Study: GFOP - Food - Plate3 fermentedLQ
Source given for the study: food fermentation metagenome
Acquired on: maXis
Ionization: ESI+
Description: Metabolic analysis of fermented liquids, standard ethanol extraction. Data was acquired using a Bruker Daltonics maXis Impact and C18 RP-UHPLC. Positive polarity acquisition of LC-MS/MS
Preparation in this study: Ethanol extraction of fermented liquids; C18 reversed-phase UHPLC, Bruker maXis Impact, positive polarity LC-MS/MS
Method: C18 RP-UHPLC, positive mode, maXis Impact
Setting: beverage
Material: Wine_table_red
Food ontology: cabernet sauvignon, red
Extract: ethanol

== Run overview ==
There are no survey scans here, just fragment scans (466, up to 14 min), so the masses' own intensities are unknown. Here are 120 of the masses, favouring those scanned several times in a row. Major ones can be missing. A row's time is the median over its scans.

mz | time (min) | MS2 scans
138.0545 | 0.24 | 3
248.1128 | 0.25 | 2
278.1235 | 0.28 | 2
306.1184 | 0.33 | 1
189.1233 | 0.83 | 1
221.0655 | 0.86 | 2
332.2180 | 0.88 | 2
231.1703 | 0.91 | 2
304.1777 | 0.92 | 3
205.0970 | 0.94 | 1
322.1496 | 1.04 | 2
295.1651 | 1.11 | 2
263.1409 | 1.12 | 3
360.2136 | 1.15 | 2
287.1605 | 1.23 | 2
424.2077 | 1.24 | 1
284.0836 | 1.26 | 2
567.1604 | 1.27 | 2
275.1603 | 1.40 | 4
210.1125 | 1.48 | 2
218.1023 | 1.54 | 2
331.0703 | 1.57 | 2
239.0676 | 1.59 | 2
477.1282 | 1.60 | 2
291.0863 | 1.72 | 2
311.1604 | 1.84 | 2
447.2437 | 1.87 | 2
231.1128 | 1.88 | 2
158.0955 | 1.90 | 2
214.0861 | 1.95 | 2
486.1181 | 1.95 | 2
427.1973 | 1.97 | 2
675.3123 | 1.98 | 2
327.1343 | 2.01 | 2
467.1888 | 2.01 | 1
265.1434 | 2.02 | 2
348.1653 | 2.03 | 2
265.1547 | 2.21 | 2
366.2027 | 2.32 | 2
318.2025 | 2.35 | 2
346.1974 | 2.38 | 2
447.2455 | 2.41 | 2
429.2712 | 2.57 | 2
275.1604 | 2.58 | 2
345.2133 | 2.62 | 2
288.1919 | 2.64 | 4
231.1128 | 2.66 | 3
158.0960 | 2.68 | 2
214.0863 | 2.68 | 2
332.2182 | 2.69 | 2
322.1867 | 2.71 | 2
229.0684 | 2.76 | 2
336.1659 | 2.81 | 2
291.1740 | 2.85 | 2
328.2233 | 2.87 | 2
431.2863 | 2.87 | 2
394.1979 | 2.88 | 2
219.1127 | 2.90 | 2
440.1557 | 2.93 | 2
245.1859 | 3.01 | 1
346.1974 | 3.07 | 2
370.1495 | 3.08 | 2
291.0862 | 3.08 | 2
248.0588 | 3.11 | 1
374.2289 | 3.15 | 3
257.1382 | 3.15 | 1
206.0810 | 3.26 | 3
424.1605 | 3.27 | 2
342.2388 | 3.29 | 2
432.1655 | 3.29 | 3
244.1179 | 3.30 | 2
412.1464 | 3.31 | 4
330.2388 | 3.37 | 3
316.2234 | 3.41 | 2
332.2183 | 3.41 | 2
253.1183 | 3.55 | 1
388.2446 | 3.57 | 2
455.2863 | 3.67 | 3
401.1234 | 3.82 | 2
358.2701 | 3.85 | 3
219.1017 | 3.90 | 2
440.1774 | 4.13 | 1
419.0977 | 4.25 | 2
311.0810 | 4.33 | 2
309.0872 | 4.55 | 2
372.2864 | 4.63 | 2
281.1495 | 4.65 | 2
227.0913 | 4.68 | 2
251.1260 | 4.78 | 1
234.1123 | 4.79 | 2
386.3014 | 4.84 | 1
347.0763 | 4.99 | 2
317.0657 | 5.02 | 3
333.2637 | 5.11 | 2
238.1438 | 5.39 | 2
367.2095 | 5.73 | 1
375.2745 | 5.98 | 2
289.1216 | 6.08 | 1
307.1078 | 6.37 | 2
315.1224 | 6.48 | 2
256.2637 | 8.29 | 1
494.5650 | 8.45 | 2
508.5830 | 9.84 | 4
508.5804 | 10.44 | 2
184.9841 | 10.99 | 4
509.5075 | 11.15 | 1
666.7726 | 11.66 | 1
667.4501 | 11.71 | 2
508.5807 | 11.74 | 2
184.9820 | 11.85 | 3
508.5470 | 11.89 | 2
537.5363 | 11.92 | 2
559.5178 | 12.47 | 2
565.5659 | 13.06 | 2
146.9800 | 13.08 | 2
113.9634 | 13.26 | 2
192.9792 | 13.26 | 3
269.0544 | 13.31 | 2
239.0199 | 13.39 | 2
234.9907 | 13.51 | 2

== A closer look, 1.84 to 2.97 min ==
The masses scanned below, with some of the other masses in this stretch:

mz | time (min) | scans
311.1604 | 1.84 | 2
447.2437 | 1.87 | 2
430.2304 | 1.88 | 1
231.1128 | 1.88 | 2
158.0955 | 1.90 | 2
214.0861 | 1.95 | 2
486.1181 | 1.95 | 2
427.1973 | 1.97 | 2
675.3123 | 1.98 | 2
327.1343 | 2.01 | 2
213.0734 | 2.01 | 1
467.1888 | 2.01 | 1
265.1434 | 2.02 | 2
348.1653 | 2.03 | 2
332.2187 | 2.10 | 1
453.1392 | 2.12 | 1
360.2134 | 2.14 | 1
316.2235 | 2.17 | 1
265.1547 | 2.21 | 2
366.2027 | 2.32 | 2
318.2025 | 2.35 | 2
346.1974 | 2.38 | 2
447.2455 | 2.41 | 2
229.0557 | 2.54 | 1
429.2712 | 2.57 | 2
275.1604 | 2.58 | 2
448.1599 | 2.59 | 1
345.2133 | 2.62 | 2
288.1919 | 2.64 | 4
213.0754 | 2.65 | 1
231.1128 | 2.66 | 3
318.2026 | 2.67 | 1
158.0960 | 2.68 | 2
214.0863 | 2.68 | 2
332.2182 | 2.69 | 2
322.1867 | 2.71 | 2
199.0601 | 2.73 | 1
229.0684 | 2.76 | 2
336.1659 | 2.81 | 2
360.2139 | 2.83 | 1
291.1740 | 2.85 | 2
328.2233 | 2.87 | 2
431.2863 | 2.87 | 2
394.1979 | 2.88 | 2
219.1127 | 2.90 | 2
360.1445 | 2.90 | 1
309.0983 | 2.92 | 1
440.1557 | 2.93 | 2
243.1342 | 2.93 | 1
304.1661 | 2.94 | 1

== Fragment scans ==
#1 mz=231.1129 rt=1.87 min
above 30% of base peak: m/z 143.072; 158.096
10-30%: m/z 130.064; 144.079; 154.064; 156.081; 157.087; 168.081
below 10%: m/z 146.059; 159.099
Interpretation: Putatively Tetrahydroharman-3-carboxylic acid (C13H14N2O2, [M+H]+): N1C(C(=O)O)Cc2c([nH]c3ccccc23)C1C. Belongs to Alkaloids and derivatives > Harmala alkaloids.
Annotated peaks: 168.081 C12H10N+ (CH5NO2 lost); 158.096 C11H12N+ (C2H3NO2 lost); 156.081 C11H10N+ (C2H5NO2 lost); 154.064 C11H8N+ (C2H7NO2 lost); 146.059 C9H8NO+ (C4H7NO lost); 143.072 C10H9N+•; 130.064 C9H8N+ indolylmethyl (quinolinium)

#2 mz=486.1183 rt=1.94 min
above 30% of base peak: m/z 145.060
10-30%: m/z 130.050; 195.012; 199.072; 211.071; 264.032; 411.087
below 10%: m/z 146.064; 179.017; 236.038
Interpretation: Likely formula C19H23N3O10S ([M+H]+, ion C19H24N3O10S+). Class: Carboxylic acids and derivatives.
Annotated peaks: 264.032 C12H10NO4S+; 236.038 C11H10NO3S+; 211.071 C9H11N2O4+; 199.072 C8H11N2O4+; 195.012 C9H7O3S+; 145.060 C5H9N2O3+; 130.050 C5H8NO3+

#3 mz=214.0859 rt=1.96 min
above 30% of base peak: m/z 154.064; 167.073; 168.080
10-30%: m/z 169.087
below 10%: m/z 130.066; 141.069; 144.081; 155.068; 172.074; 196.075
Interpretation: Elutes with scan 1, and the two masses fit one molecule, C13H14N2O2, as [M+H]+ there and [M+H-NH3]+ here. The ion is then C13H12NO2+.
Annotated peaks: 168.080 C12H10N+ (CH2O2 lost); 167.073 C12H9N+•; 154.064 C11H8N+ (C2H4O2 lost); 144.081 C10H10N+ (C3H2O2 lost); 130.066 C9H8N+ (C4H4O2 lost)

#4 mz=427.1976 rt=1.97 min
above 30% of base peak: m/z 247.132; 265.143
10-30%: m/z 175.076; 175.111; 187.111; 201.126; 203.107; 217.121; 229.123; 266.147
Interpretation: Likely formula C21H30O9 ([M+H]+, ion C21H31O9+).
Annotated peaks: 265.143 C15H21O4+; 247.132 C15H19O3+; 217.121 C14H17O2+; 203.107 C13H15O2+; 187.111 C13H15O+; 175.111 C12H15O+

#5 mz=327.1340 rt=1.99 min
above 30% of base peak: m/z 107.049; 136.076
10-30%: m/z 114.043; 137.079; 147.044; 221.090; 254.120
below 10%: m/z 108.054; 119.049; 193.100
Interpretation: Likely O=C1NC(Cc2ccc(O)cc2)C(=O)NC1Cc1ccc(O)cc1 or a close isomer (C18H18N2O4, [M+H]+).
Annotated peaks: 147.044 C9H7O2+; 136.076 C8H10NO+; 119.049 C8H7O+; 107.049 C7H7O+

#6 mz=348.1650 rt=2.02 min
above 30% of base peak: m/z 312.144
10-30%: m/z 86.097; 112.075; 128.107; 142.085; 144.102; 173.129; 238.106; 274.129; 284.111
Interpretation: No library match. Tentative formulas, best first: C15H26NO8+, score 0.76. Assuming C15H26NO8+: assigned ions: 312.144 C15H22NO6+, 274.129 C12H20NO6+, 238.106 C12H16NO4+, 144.102 C7H14NO2+, 128.107 C7H14NO+, 112.075 C6H10NO+, 86.097 C5H12N+. Mass differences fit 2 H2O to 312.144.

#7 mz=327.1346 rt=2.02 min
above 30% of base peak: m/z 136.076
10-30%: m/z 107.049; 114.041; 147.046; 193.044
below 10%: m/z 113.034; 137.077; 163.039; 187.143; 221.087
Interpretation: Likely O=C1NC(Cc2ccc(O)cc2)C(=O)NC1Cc1ccc(O)cc1 or a close isomer (C18H18N2O4, [M+H]+). Class: Carboxylic acids and derivatives.
Annotated peaks: 163.039 C9H7O3+; 136.076 C8H10NO+; 113.034 C4H5N2O2+; 107.049 C7H7O+

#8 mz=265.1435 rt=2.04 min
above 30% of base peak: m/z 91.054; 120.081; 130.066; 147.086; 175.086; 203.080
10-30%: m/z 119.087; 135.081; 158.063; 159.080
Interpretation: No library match. No formula scored well. Small ions: 135.081 C9H11O+, 91.054 C7H7+. Often a marker: 91.054 (benzyl or tropylium); isomers are possible.

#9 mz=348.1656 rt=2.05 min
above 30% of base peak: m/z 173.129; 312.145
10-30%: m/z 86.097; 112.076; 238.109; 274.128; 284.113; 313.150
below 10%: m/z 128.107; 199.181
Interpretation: Likely formula C15H25NO8 ([M+H]+, ion C15H26NO8+).

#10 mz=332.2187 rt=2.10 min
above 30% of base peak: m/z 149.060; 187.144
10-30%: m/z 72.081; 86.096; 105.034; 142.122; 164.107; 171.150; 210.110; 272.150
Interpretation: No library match. No formula scored well. Small ions: 142.122 C8H16NO+, 86.096 C5H12N+, 72.081 C4H10N+. Often a marker: 86.096 (leucine or isoleucine immonium); isomers are possible.

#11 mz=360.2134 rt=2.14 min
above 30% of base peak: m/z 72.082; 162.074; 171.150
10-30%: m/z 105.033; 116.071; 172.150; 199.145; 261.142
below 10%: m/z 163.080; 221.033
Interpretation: Ion formula probably C16H30N3O6+. This spectrum alone may not be enough to confirm it.
Annotated peaks: 199.145 C10H19N2O2+; 171.150 C9H19N2O+; 116.071 C5H10NO2+; 105.033 C7H5O+; 72.082 C4H10N+

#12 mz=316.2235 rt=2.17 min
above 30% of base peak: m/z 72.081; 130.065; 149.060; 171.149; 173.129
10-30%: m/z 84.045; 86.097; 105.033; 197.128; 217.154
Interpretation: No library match. Tentative formulas, best first: C15H30N3O4+, score 0.13. Small ions: 171.149 C9H19N2O+, 105.033 C7H5O+, 84.045 C4H6NO+, 72.081 C4H10N+. Often a marker: 105.033 (benzoyl); isomers are possible.

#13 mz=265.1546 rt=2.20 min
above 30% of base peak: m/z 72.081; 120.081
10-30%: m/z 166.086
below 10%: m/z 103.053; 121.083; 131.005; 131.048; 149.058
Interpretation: Likely formula C14H20N2O3 ([M+H]+, ion C14H21N2O3+). Class: Carboxylic acids and derivatives.
Ranked candidates for C14H20N2O3 [M+H]+: Valylphenylalanine, CC(C)C(N)C(=O)NC(Cc1ccccc1)C(=O)O, p=10%; something else, p=90%
Annotated peaks: 166.086 C9H12NO2+ (C5H9NO lost); 131.048 C9H7O+; 120.081 C8H10N+; 72.081 C4H10N+

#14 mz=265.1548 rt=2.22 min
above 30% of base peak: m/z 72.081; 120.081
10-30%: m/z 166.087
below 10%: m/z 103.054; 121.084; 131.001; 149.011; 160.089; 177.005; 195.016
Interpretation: Likely formula C14H20N2O3 ([M+H]+, ion C14H21N2O3+). Class: Carboxylic acids and derivatives.
Ranked candidates for C14H20N2O3 [M+H]+: Valylphenylalanine, CC(C)C(N)C(=O)NC(Cc1ccccc1)C(=O)O, p=10%; something else, p=90%
Annotated peaks: 166.087 C9H12NO2+ (C5H9NO lost); 120.081 C8H10N+; 103.054 C8H7+; 72.081 C4H10N+

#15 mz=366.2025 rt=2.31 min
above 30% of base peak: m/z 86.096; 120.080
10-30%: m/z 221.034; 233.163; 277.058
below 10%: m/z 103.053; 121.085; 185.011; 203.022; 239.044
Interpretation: Likely formula C18H27N3O5 ([M+H]+, ion C18H28N3O5+).
Ranked candidates for C18H27N3O5 [M+H]+: Phe-Leu-Ser, CC(C)CC(NC(=O)C(N)Cc1ccccc1)C(=O)NC(CO)C(=O)O, p=7%; Phe-Ile-Ser, CCC(C)C(NC(=O)C(N)Cc1ccccc1)C(=O)NC(CO)C(=O)O, p=5%; something else, p=88%
Annotated peaks: 120.080 C8H10N+; 86.096 C5H12N+

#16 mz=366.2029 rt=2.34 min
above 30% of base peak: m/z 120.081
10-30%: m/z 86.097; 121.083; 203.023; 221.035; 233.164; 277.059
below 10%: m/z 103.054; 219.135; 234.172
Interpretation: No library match. No formula scored well. Small ions: 120.081 C8H10N+, 86.097 C5H12N+. Often a marker: 120.081 (phenylalanine immonium), 86.097 (leucine or isoleucine immonium); isomers are possible.

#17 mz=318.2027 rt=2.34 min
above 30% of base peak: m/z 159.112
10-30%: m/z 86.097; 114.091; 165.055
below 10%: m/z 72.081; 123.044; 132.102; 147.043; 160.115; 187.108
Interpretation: Likely formula C14H27N3O5 ([M+H]+, ion C14H28N3O5+). Class: Carboxylic acids and derivatives.
Ranked candidates for C14H27N3O5 [M+H]+: Ser-Val-Leu, CC(C)CC(NC(=O)C(NC(=O)C(N)CO)C(C)C)C(=O)O, p=14%; Ser-Val-Ile, CCC(C)C(NC(=O)C(NC(=O)C(N)CO)C(C)C)C(=O)O, p=12%; something else, p=74%
Annotated peaks: 187.108 C8H15N2O3+; 159.112 C7H15N2O2+; 147.043 C9H7O2+; 123.044 C7H7O2+; 114.091 C6H12NO+; 86.097 C5H12N+; 72.081 C4H10N+

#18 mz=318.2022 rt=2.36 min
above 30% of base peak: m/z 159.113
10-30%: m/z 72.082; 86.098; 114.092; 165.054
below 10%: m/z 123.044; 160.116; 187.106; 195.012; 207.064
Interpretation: Likely formula C14H27N3O5 ([M+H]+, ion C14H28N3O5+). Class: Carboxylic acids and derivatives.
Ranked candidates for C14H27N3O5 [M+H]+: Ser-Val-Leu, CC(C)CC(NC(=O)C(NC(=O)C(N)CO)C(C)C)C(=O)O, p=8%; Ser-Val-Ile, CCC(C)C(NC(=O)C(NC(=O)C(N)CO)C(C)C)C(=O)O, p=5%; something else, p=87%
Annotated peaks: 165.054 C9H9O3+; 159.113 C7H15N2O2+; 123.044 C7H7O2+; 114.092 C6H12NO+

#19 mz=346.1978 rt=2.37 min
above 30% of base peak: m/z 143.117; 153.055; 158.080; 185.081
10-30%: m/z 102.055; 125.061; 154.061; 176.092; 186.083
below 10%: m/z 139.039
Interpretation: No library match. No formula scored well. Mass differences fit C8H13NO5 to 143.117. Small ions: 143.117 C7H15N2O+, 139.039 C7H7O3+, 102.055 C4H8NO2+.

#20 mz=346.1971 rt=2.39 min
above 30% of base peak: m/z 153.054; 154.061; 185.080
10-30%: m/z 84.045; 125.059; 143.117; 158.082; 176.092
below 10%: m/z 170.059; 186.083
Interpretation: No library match. No formula scored well. Mass differences fit C8H13NO5 to 143.117. Small ions: 154.061 C6H8N3O2+, 143.117 C7H15N2O+, 125.059 C7H9O2+, 84.045 C4H6NO+.

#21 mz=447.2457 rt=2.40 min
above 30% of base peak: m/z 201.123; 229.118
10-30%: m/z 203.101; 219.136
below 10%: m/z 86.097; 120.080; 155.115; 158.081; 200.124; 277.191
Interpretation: [M+H]+ of C19H34N4O8; a weak lead is Asp-Leu-Leu-Ser, CC(C)CC(NC(=O)C(N)CC(=O)O)C(=O)NC(CC(C)C)C(=O)NC(CO)C(=O)O or something close to it. Class: Polypeptides.
Annotated peaks: 277.191 C16H25N2O2+; 229.118 C10H17N2O4+; 219.136 C12H17N3O+•; 201.123 C9H17N2O3+; 158.081 C7H12NO3+; 120.080 C8H10N+; 86.097 C5H12N+

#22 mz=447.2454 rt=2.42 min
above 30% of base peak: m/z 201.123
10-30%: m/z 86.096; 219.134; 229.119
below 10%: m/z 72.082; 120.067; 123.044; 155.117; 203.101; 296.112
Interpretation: [M+H]+ of C19H34N4O8; a weak lead is Asp-Leu-Leu-Ser, CC(C)CC(NC(=O)C(N)CC(=O)O)C(=O)NC(CC(C)C)C(=O)NC(CO)C(=O)O or something close to it.
Annotated peaks: 219.134 C9H19N2O4+; 201.123 C9H17N2O3+; 155.117 C8H15N2O+; 123.044 C7H7O2+; 86.096 C5H12N+

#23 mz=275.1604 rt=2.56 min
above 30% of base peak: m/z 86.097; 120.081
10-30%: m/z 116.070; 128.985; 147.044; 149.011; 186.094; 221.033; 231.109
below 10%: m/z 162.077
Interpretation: Likely formula C12H22N2O5 ([M+H]+, ion C12H23N2O5+).
Annotated peaks: 147.044 C9H7O2+; 120.081 C8H10N+; 116.070 C5H10NO2+; 86.097 C5H12N+

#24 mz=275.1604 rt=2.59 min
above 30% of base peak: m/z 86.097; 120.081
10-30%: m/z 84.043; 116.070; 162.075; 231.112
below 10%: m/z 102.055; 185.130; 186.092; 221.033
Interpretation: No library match. Tentative formulas, best first: C12H23N2O5+, score 0.17. Small ions: 102.055 C4H8NO2+, 86.097 C5H12N+. Often a marker: 86.097 (leucine or isoleucine immonium); isomers are possible.

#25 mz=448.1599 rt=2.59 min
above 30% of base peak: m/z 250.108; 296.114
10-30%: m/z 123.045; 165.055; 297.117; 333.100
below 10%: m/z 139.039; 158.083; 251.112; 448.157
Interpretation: Ion formula probably C22H26NO9+.

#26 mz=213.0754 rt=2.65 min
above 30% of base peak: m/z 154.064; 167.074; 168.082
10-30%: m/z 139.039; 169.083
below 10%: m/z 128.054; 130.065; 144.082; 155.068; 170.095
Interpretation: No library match. No formula scored well. Small ions: 139.039 C7H7O3+, 130.065 C9H8N+.

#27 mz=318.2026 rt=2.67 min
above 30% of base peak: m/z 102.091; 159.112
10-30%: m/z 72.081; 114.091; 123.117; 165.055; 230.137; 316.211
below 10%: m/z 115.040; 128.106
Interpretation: Ion formula probably C14H28N3O5+. This spectrum alone may not be enough to confirm it.
Annotated peaks: 230.137 C11H20NO4+ (C3H8N2O lost); 165.055 C9H9O3+; 159.112 C7H15N2O2+; 128.106 C7H14NO+; 123.117 C9H15+; 114.091 C6H12NO+; 102.091 C5H12NO+; 72.081 C4H10N+

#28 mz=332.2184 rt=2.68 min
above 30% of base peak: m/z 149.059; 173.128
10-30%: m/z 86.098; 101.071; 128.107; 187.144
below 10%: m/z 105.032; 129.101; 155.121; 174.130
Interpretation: Likely formula C15H29N3O5 ([M+H]+, ion C15H30N3O5+).
Ranked candidates for C15H29N3O5 [M+H]+: Thr-Val-Ile, CCC(C)C(NC(=O)C(NC(=O)C(N)C(C)O)C(C)C)C(=O)O, p=19%; Thr-Val-Leu, CC(C)CC(NC(=O)C(NC(=O)C(N)C(C)O)C(C)C)C(=O)O, p=17%; something else, p=64%
Annotated peaks: 187.144 C9H19N2O2+; 173.128 C8H17N2O2+; 149.059 C9H9O2+; 128.107 C7H14NO+; 101.071 C4H9N2O+

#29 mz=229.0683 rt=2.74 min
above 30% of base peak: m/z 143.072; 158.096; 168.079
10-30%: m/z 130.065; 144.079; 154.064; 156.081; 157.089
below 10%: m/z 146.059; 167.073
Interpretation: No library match. No formula scored well.

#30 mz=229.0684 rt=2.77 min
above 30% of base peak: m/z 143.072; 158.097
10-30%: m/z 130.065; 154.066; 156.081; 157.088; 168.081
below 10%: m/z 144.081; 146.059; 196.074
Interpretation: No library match. No formula scored well.

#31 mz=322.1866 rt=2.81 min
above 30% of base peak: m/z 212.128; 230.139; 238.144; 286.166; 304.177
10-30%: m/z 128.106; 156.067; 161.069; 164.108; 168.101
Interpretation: Likely formula C14H27NO7 ([M+H]+, ion C14H28NO7+).
Ranked candidates for C14H27NO7 [M+H]+: CCOC(=O)C(CC(C)C)NCC(=O)C(O)C(O)C(O)CO (in silico), p=10%; something else, p=90%
Annotated peaks: 238.144 C13H20NO3+; 230.139 C11H20NO4+ (C3H8O3 lost); 212.128 C11H18NO3+; 168.101 C9H14NO2+

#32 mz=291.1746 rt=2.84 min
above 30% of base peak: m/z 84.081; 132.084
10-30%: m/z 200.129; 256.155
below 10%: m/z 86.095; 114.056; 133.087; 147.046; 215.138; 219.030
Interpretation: Likely formula C13H26N2O3S ([M+H]+, ion C13H27N2O3S+). Class: Carboxylic acids and derivatives.
Annotated peaks: 215.138 C10H19N2O3+ (C3H8S lost); 200.129 C10H18NO3+ (C3H9NS lost); 132.084 C6H14NS+; 114.056 C5H8NO2+; 86.095 C5H12N+; 84.081 C5H10N+

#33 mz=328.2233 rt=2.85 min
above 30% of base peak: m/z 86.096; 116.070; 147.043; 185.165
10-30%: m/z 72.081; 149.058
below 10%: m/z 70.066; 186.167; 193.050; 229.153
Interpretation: [M+H]+ of C16H29N3O4; a weak lead is Ile-Val-Pro, CCC(C)C(N)C(=O)NC(C(=O)N1CCCC1C(=O)O)C(C)C or something close to it.
Annotated peaks: 185.165 C10H21N2O+; 149.058 C7H7N3O+•; 147.043 C9H7O2+; 116.070 C5H10NO2+; 86.096 C5H12N+; 72.081 C4H10N+; 70.066 C4H8N+

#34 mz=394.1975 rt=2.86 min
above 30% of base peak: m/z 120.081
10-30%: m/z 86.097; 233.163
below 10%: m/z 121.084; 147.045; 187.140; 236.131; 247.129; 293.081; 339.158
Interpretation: Likely formula C19H27N3O6 ([M+H]+, ion C19H28N3O6+).
Ranked candidates for C19H27N3O6 [M+H]+: Leu-Phe-Asp, CC(C)CC(N)C(=O)NC(Cc1ccccc1)C(=O)NC(CC(=O)O)C(=O)O, p=18%; Ile-Phe-Asp, CCC(C)C(N)C(=O)NC(Cc1ccccc1)C(=O)NC(CC(=O)O)C(=O)O, p=5%; something else, p=77%
Annotated peaks: 247.129 C10H19N2O5+; 120.081 C8H10N+

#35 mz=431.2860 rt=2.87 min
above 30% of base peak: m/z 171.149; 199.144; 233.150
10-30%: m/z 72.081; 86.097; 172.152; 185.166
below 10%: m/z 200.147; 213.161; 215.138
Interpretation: Likely formula C20H38N4O6 ([M+H]+, ion C20H39N4O6+).
Ranked candidates for C20H38N4O6 [M+H]+: CC(C)CC(NC(=O)C(NC(=O)C(N)C(C)C)C(C)C)C(=O)NC(C(=O)O)C(C)O (in silico), p=8%; CCC(C)C(NC(=O)C(NC(=O)C(N)C(C)C)C(C)C)C(=O)NC(C(=O)O)C(C)O (in silico), p=5%; something else, p=87%
Annotated peaks: 233.150 C10H21N2O4+; 215.138 C10H19N2O3+; 199.144 C10H19N2O2+; 185.166 C10H21N2O+; 171.149 C9H19N2O+; 86.097 C5H12N+; 72.081 C4H10N+

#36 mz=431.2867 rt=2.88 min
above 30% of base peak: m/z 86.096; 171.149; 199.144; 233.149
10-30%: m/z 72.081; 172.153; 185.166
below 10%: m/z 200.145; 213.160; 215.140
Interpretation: Likely formula C20H38N4O6 ([M+H]+, ion C20H39N4O6+).
Ranked candidates for C20H38N4O6 [M+H]+: CC(C)CC(NC(=O)C(NC(=O)C(N)C(C)C)C(C)C)C(=O)NC(C(=O)O)C(C)O (in silico), p=8%; CCC(C)C(NC(=O)C(NC(=O)C(N)C(C)C)C(C)C)C(=O)NC(C(=O)O)C(C)O (in silico), p=5%; something else, p=87%
Annotated peaks: 233.149 C10H21N2O4+; 213.160 C11H21N2O2+; 199.144 C10H19N2O2+; 185.166 C10H21N2O+; 171.149 C9H19N2O+; 86.096 C5H12N+; 72.081 C4H10N+

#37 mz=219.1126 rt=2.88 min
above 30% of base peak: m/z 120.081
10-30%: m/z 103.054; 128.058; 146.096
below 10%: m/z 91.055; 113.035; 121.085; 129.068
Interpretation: Likely formula C12H14N2O2 ([M+H]+, ion C12H15N2O2+). Class: Carboxylic acids and derivatives.
Ranked candidates for C12H14N2O2 [M+H]+: Cyclo(L-Phe-Ala), CC1NC(=O)C(Cc2ccccc2)NC1=O, p=45%; something else, p=55%
Annotated peaks: 146.096 C10H12N+ (C2H3NO2 lost); 120.081 C8H10N+ (C4H5NO2 lost); 113.035 C4H5N2O2+; 103.054 C8H7+; 91.055 C7H7+

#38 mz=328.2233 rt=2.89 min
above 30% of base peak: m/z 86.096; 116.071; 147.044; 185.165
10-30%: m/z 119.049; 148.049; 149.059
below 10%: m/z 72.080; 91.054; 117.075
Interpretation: [M+H]+ of C16H29N3O4; a weak lead is Ile-Val-Pro, CCC(C)C(N)C(=O)NC(C(=O)N1CCCC1C(=O)O)C(C)C or something close to it. Class: Carboxylic acids and derivatives.
Annotated peaks: 185.165 C10H21N2O+; 147.044 C9H7O2+; 119.049 C8H7O+; 116.071 C5H10NO2+; 91.054 C7H7+; 86.096 C5H12N+; 72.080 C4H10N+

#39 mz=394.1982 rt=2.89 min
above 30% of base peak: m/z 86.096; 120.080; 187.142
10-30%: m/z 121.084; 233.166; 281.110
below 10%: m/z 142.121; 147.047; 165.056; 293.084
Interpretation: Likely formula C19H27N3O6 ([M+H]+, ion C19H28N3O6+).
Ranked candidates for C19H27N3O6 [M+H]+: Leu-Phe-Asp, CC(C)CC(N)C(=O)NC(Cc1ccccc1)C(=O)NC(CC(=O)O)C(=O)O, p=18%; Ile-Phe-Asp, CCC(C)C(N)C(=O)NC(Cc1ccccc1)C(=O)NC(CC(=O)O)C(=O)O, p=5%; something else, p=77%
Annotated peaks: 120.080 C8H10N+; 86.096 C5H12N+

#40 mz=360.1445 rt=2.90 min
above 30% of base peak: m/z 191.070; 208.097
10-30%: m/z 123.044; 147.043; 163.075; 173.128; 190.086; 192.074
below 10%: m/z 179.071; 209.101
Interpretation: Likely formula C19H21NO6 ([M+H]+, ion C19H22NO6+).
Ranked candidates for C19H21NO6 [M+H]+: Oc1ccc(C2Oc3cc(O)c(C4CCCN4)c(O)c3CC2O)cc1O (in silico), p=12%; Oc1ccc(C2Oc3c(c(O)cc(O)c3C3CCCN3)CC2O)cc1O (in silico), p=3%; something else, p=85%
Annotated peaks: 208.097 C11H14NO3+; 191.070 C11H11O3+; 190.086 C11H12NO2+; 179.071 C10H11O3+; 163.075 C10H11O2+; 123.044 C7H7O2+

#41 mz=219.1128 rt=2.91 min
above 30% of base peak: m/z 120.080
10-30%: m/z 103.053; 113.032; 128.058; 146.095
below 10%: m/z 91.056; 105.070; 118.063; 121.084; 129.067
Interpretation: Ion formula probably C12H15N2O2+. This spectrum alone may not be enough to confirm it.
Ranked candidates for C12H14N2O2 [M+H]+: Cyclo(L-Phe-Ala), CC1NC(=O)C(Cc2ccccc2)NC1=O, p=16%; something else, p=84%
Annotated peaks: 120.080 C8H10N+ (C4H5NO2 lost); 105.070 C8H9+

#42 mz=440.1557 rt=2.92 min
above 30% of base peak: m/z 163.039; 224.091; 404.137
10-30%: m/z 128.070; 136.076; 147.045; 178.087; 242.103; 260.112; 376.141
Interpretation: Likely formula C20H25NO10 ([M+H]+, ion C20H26NO10+). Class: Carboxylic acids and derivatives.
Ranked candidates for C20H25NO10 [M+H]+: O=C(C=Cc1ccc(O)c(O)c1)OCC1OC(O)(CN2CCCC2C(=O)O)C(O)C1O (in silico), p=15%; something else, p=85%
Annotated peaks: 260.112 C11H18NO6+; 242.103 C11H16NO5+; 224.091 C11H14NO4+; 163.039 C9H7O3+; 136.076 C8H10NO+; 128.070 C6H10NO2+

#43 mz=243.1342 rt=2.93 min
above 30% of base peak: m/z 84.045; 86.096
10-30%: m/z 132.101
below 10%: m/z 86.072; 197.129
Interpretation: Ion formula C11H19N2O4+; adduct and structure open. Class: Carboxylic acids and derivatives.
Annotated peaks: 197.129 C10H17N2O2+ (CH2O2 lost); 132.101 C6H14NO2+; 86.096 C5H12N+; 84.045 C4H6NO+

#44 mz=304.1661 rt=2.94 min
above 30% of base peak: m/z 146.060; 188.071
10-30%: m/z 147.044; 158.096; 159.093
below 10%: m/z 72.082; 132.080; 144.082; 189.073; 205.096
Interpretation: [M+H]+ of C16H21N3O3; a weak lead is Val-trp, CC(C)C(N)C(=O)NC(Cc1c[nH]c2ccccc12)C(=O)O or something close to it. Class: Carboxylic acids and derivatives.
Annotated peaks: 205.096 C11H13N2O2+ (C5H9NO lost); 188.071 C11H10NO2+; 158.096 C11H12N+; 147.044 C9H7O2+; 146.060 C9H8NO+; 132.080 C9H10N+; 72.082 C4H10N+

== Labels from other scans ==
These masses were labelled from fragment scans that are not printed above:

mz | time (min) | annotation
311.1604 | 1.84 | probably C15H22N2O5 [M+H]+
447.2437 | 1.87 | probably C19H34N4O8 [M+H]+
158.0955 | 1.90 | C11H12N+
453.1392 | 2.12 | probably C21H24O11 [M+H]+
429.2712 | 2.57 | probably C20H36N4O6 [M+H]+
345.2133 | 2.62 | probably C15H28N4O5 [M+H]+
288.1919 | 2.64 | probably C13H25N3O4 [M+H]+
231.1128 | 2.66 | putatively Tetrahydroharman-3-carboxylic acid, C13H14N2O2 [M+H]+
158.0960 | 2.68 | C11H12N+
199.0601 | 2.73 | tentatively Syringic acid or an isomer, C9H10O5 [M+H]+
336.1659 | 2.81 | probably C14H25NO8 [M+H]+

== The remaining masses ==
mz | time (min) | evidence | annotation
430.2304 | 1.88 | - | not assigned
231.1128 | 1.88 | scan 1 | putatively Tetrahydroharman-3-carboxylic acid, C13H14N2O2 [M+H]+
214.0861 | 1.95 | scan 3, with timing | probably [M+H-NH3]+ of the molecule that gives 231.1128 (putatively Tetrahydroharman-3-carboxylic acid)
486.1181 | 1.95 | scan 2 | probably C19H23N3O10S [M+H]+
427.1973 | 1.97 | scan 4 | probably C21H30O9 [M+H]+
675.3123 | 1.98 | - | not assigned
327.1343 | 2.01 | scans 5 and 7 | likely O=C1NC(Cc2ccc(O)cc2)C(=O)NC1Cc1ccc(O)cc1 or an isomer, C18H18N2O4 [M+H]+
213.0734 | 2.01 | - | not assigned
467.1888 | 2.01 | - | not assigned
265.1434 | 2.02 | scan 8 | not assigned
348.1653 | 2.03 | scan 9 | probably C15H25NO8 [M+H]+
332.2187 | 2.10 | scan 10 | not assigned
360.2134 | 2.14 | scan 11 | tentatively C16H30N3O6+
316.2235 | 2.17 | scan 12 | not assigned
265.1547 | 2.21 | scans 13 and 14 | probably C14H20N2O3 [M+H]+
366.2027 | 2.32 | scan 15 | probably C18H27N3O5 [M+H]+
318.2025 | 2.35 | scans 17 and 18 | probably C14H27N3O5 [M+H]+
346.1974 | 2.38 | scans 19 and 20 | not assigned
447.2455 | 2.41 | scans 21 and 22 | tentatively Asp-Leu-Leu-Ser or an isomer, C19H34N4O8 [M+H]+
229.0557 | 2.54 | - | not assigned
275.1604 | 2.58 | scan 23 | probably C12H22N2O5 [M+H]+
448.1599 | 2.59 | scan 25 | tentatively C22H26NO9+
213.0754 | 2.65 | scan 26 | not assigned
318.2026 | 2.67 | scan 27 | tentatively C14H28N3O5+
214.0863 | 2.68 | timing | probably [M+H-NH3]+ of the molecule that gives 231.1128 (putatively Tetrahydroharman-3-carboxylic acid)
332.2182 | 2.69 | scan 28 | probably C15H29N3O5 [M+H]+
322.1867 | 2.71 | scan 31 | probably C14H27NO7 [M+H]+
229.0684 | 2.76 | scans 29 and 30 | not assigned
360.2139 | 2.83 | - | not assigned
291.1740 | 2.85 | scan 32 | probably C13H26N2O3S [M+H]+
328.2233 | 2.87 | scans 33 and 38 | tentatively Ile-Val-Pro or an isomer, C16H29N3O4 [M+H]+
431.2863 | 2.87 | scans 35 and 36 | probably C20H38N4O6 [M+H]+
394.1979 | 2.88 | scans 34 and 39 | probably C19H27N3O6 [M+H]+
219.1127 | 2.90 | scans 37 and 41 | probably C12H14N2O2 [M+H]+
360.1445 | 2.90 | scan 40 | probably C19H21NO6 [M+H]+
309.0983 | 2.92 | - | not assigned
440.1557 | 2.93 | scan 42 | probably C20H25NO10 [M+H]+
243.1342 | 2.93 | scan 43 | C11H19N2O4+
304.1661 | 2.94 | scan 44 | tentatively Val-trp or an isomer, C16H21N3O3 [M+H]+

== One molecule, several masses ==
- At 1.88 min, 2 masses probably come from one molecule, putatively Tetrahydroharman-3-carboxylic acid (C13H14N2O2): 231.1128 [M+H]+ and 214.0861 [M+H-NH3]+.
- At 2.66 min, 2 masses probably come from one molecule, putatively Tetrahydroharman-3-carboxylic acid (C13H14N2O2): 231.1128 [M+H]+ and 214.0863 [M+H-NH3]+.